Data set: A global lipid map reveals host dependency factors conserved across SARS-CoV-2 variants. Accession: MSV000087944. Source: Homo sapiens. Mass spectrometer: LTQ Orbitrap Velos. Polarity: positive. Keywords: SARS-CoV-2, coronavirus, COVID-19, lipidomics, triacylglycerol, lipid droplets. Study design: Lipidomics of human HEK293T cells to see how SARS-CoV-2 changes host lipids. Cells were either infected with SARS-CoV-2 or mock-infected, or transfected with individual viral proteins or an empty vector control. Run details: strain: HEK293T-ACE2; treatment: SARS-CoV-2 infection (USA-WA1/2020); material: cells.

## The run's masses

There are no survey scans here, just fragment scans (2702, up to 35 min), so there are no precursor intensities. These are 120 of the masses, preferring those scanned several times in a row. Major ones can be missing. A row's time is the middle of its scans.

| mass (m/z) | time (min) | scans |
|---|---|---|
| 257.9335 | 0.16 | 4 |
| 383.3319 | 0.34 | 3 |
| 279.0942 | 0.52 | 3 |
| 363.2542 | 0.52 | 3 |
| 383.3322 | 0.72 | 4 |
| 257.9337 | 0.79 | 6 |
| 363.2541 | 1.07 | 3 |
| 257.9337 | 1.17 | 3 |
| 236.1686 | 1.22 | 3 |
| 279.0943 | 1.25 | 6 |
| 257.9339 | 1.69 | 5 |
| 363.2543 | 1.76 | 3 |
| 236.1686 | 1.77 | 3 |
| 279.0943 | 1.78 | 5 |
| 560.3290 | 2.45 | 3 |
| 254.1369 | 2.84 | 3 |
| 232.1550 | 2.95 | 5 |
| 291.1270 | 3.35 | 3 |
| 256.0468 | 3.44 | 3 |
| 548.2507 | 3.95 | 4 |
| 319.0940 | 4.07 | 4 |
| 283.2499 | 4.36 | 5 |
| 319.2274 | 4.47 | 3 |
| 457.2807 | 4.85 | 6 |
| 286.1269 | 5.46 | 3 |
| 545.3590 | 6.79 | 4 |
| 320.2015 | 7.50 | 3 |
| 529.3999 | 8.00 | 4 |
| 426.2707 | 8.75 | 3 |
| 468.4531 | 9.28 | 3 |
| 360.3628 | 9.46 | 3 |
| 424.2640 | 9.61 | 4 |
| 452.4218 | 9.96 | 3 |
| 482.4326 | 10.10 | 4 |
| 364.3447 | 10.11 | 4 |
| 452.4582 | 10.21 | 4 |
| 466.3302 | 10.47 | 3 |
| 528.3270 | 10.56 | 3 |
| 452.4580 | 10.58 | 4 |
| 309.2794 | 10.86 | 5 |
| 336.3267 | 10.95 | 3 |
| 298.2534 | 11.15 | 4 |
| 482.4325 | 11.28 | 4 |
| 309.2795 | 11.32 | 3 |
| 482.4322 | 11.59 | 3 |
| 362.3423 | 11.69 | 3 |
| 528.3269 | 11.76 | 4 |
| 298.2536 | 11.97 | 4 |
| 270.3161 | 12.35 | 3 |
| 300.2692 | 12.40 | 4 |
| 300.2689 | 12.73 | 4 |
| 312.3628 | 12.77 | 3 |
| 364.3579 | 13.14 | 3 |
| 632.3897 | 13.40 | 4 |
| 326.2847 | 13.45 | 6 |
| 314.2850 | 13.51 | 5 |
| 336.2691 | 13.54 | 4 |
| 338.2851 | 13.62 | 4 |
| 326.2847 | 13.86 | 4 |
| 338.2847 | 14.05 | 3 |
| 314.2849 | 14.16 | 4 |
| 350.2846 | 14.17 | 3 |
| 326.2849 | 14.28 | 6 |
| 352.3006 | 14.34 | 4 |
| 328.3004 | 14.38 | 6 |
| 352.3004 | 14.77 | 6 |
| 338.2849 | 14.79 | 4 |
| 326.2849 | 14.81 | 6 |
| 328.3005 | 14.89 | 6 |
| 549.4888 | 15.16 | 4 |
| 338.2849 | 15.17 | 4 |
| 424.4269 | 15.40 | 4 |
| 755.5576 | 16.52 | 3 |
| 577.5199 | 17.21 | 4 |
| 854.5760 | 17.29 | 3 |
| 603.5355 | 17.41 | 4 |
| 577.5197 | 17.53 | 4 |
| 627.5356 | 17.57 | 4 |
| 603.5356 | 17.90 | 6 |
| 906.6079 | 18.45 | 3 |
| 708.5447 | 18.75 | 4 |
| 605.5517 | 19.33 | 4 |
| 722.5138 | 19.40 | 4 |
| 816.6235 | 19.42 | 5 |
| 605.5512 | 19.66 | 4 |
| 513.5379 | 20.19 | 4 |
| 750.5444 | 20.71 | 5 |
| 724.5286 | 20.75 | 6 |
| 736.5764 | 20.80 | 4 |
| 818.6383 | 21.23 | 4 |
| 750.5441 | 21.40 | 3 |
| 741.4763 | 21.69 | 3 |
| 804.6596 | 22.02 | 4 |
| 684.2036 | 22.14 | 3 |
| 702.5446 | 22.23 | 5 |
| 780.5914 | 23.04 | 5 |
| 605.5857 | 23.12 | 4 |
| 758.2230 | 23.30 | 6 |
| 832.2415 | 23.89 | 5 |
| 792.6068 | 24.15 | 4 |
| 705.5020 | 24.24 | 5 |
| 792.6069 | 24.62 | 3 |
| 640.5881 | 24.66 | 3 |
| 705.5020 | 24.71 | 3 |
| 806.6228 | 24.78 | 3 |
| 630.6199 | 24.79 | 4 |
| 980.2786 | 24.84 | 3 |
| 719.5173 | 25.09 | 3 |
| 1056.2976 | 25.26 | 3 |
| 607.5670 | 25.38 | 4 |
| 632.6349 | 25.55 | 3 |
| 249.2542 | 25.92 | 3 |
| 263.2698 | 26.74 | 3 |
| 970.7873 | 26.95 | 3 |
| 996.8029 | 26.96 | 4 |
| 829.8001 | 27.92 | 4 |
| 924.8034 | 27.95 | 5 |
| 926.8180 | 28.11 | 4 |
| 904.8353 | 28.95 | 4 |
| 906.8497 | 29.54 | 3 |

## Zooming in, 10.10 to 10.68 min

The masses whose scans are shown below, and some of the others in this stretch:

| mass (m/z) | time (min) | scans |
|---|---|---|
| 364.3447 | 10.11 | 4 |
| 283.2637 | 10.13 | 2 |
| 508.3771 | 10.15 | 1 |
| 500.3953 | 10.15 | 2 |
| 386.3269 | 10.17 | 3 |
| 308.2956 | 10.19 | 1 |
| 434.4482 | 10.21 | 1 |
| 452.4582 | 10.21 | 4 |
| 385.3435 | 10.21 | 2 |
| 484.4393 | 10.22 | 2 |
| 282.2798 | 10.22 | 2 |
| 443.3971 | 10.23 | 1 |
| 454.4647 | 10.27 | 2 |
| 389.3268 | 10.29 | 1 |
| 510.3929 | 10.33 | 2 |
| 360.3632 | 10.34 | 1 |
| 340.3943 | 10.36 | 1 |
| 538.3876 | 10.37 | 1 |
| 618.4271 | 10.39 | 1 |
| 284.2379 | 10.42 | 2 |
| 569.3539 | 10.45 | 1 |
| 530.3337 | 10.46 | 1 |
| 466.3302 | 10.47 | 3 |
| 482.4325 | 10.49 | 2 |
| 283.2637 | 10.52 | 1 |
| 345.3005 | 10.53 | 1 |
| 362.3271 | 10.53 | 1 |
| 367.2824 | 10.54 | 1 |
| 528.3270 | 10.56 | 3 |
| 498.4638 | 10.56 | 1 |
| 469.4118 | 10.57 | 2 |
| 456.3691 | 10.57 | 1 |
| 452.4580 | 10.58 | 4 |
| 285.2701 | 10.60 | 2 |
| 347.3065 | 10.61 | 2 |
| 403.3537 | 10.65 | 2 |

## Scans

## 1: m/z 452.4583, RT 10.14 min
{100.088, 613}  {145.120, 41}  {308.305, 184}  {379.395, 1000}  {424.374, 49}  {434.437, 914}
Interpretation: Ion formula probably C28H58N3O+. A better scan would help confirm this.
Fragment ions:
- 379.395 C26H51O+ (loss of C2H7N3)

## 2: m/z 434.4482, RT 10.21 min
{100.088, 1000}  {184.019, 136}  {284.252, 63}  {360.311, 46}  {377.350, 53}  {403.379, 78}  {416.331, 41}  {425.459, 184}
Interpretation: Ion formula probably C28H56N3+. This ion alone may not settle the call.
Fragment ions:
- 100.088 C4H10N3+

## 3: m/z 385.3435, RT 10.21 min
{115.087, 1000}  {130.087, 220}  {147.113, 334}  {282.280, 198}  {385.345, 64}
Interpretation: [M+H]+ of C22H44N2O3; probably Ornithine-C17:0, CCCCCCCCCCCCCCCCC(=O)NC(CCCN)C(=O)O or a near isomer. Likely class: Carboxylic acids and derivatives.
Fragment ions:
- 385.345 precursor
- 282.280 C18H36NO+
- 147.113 C6H15N2O2+
- 130.087 C6H12NO2+
- 115.087 C5H11N2O+
Candidates for C22H44N2O3 [M+H]+, with the chance of each:
- 7% Ornithine-C17:0, CCCCCCCCCCCCCCCCC(=O)NC(CCCN)C(=O)O
- 4% Lys-C16:0, CCCCCCCCCCCCCCCC(=O)NC(CCCCN)C(=O)O
- 89% not listed

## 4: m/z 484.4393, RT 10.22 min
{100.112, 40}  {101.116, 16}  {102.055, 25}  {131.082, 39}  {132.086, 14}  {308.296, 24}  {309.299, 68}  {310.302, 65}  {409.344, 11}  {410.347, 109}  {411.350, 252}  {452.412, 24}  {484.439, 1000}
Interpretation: Small ions: 131.082 C5H11N2O2+, 102.055 C4H8NO2+, 100.112 C6H14N+.

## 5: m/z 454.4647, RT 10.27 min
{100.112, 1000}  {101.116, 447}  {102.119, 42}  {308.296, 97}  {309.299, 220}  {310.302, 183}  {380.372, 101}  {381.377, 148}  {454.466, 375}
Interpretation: Ion formula probably C28H58N3O+. What was isolated is the M+2 isotope of that ion.

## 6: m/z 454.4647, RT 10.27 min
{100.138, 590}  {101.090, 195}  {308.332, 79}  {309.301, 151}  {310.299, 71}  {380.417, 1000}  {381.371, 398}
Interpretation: Ion formula probably C28H58N3O+. What was isolated is the M+2 isotope of that ion.

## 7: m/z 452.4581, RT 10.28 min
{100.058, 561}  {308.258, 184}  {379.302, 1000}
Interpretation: Ion formula probably C28H58N3O+. A better scan would help confirm this. Some main peaks are unassigned, so the spectrum may be mixed.

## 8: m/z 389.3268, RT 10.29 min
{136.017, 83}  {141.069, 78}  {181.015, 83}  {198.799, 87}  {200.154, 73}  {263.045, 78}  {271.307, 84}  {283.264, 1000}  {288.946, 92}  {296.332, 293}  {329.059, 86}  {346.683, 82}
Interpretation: Ion formula probably C22H45O5+.
Fragment ions:
- 283.264 C18H35O2+
Candidates for C22H44O5 [M+H]+, with the chance of each:
- 48% 2-[2-(2-hydroxyethoxy)ethoxy]ethyl hexadecanoate, CCCCCCCCCCCCCCCC(=O)OCCOCCOCCO
- 52% not listed

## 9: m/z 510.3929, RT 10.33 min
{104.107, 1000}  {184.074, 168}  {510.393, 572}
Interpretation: Likely the lipid LPC O-18:0 (C26H56NO6P, [M+H]+).
Fragment ions:
- 510.393 precursor
- 184.074 C5H15NO4P+
- 104.107 C5H14NO+

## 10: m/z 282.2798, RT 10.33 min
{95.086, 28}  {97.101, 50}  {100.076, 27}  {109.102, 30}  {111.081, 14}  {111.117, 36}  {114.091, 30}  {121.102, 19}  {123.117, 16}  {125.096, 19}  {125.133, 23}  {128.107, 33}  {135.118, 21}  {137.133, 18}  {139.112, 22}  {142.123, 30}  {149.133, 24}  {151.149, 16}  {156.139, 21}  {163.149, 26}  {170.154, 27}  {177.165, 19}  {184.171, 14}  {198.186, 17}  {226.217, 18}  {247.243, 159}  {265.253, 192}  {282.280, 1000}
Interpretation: Tentatively the lipid FA 18:1 amide (C18H35NO, [M+H]+).
Fragment ions:
- 282.280 precursor
- 265.253 C18H33O+ (loss of NH3)
- 247.243 C18H31+ (loss of H2O + NH3)
- 226.217 C14H28NO+ (loss of C4H8)
- 198.186 C12H24NO+ (loss of C6H12)
- 184.171 C11H22NO+ (loss of C7H14)
- 170.154 C10H20NO+
- 156.139 C9H18NO+
- 151.149 C11H19+
- 149.133 C11H17+
- 142.123 C8H16NO+
- 139.112 C9H15O+
- 137.133 C10H17+
- 135.118 C10H15+
- 128.107 C7H14NO+
- 125.133 C9H17+
- 125.096 C8H13O+
- 123.117 C9H15+
- 121.102 C9H13+
- 114.091 C6H12NO+
- 111.117 C8H15+
- 111.081 C7H11O+
- 109.102 C8H13+
- 100.076 C5H10NO+
- 97.101 C7H13+
- 95.086 C7H11+

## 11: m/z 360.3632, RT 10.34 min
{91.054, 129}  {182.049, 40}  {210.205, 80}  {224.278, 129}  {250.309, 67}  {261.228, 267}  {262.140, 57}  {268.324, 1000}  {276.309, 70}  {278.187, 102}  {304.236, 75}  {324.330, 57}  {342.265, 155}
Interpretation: Ion formula probably C25H46N+. Some main peaks are unassigned, so the spectrum may be mixed.

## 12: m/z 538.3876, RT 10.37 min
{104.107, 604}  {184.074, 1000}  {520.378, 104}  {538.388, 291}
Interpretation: [M+H]+ of LPC 19:0, C27H56NO7P (rule-based lipid annotation).
Fragment ions:
- 538.388 precursor
- 520.378 C27H55NO6P+ (loss of H2O)
- 184.074 C5H15NO4P+
- 104.107 C5H14NO+

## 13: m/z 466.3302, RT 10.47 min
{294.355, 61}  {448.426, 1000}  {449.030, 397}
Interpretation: Ion formula C23H49NO6P+; adduct and structure open. A better scan would help confirm this. Some main peaks are unassigned, so the spectrum may be mixed.

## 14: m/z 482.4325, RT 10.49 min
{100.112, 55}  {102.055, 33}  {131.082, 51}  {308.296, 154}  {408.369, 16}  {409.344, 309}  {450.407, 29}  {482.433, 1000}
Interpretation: Small ions: 131.082 C5H11N2O2+, 102.055 C4H8NO2+, 100.112 C6H14N+. Ranked ion formulas (unconfirmed): C28H56N3O3+, score 0.31.

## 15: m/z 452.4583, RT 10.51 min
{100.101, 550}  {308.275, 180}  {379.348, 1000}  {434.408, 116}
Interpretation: Ion formula probably C28H58N3O+. A better scan would help confirm this. Some main peaks are unassigned, so the spectrum may be mixed.

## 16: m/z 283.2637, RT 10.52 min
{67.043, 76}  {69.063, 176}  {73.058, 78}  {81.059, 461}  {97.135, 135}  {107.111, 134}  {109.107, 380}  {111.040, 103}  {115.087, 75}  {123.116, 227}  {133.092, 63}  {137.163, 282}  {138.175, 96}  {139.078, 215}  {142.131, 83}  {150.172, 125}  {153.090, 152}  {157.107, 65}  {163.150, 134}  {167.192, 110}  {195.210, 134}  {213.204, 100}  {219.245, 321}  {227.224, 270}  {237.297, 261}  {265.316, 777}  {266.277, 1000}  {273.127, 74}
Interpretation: Ion formula probably C18H35O2+. Some main peaks are unassigned, so the spectrum may be mixed.

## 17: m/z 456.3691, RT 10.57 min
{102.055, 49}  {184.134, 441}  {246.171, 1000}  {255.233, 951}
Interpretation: Ion formula probably C26H50NO5+.
Fragment ions:
- 255.233 C16H31O2+
- 246.171 C12H24NO4+
- 184.134 C10H18NO2+
- 102.055 C4H8NO2+

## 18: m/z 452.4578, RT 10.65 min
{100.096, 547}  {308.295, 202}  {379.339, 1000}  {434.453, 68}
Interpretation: Ion formula probably C28H58N3O+. A better scan would help confirm this. Some main peaks are unassigned, so the spectrum may be mixed.

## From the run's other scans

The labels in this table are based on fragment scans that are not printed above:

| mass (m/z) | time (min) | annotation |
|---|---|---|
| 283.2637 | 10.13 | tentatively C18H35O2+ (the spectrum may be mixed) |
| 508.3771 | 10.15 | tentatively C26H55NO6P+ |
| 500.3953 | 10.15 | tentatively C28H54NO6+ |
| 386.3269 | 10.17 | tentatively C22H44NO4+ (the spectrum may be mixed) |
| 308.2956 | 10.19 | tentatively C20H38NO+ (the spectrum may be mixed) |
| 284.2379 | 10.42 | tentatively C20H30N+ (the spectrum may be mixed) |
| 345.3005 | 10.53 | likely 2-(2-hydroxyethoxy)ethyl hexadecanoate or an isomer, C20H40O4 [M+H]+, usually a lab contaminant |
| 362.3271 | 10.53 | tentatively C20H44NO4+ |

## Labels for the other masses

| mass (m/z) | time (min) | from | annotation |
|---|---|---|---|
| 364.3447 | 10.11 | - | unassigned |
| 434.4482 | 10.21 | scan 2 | tentatively C28H56N3+ |
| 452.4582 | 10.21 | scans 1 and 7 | tentatively C28H58N3O+ |
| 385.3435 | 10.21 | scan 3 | likely Ornithine-C17:0 or an isomer, C22H44N2O3 [M+H]+ |
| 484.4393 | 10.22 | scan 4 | unassigned |
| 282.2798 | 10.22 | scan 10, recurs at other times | tentatively FA 18:1 amide, C18H35NO [M+H]+, usually a lab contaminant (perhaps background, or a peak's tail) |
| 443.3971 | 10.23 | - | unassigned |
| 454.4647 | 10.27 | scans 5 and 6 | perhaps an isotope peak of C28H58N3O+ |
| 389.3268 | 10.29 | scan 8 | tentatively C22H45O5+ |
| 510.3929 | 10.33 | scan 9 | likely LPC O-18:0, C26H56NO6P [M+H]+ |
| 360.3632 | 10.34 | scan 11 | tentatively C25H46N+ (the spectrum may be mixed) |
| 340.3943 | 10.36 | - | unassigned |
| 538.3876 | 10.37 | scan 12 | LPC 19:0, C27H56NO7P [M+H]+ |
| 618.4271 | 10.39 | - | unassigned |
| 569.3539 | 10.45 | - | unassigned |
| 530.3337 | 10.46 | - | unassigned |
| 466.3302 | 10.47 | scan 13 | probably C23H49NO6P+ (the spectrum may be mixed) |
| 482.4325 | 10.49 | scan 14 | unassigned |
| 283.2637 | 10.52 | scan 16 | tentatively C18H35O2+ (the spectrum may be mixed) |
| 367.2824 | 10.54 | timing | probably [M+Na]+ of the molecule that gives 345.3005 (likely 2-(2-hydroxyethoxy)ethyl hexadecanoate or an isomer), usually a lab contaminant |
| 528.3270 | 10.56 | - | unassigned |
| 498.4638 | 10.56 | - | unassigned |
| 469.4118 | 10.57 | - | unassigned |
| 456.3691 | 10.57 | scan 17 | tentatively C26H50NO5+ |
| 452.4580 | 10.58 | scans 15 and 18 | tentatively C28H58N3O+ (the spectrum may be mixed) |
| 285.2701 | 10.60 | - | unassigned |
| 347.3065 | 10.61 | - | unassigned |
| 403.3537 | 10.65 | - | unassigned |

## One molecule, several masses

- At 10.53 min, 2 masses probably come from one molecule, likely 2-(2-hydroxyethoxy)ethyl hexadecanoate or an isomer (C20H40O4), usually a lab contaminant: 345.3005 [M+H]+ and 367.2824 [M+Na]+.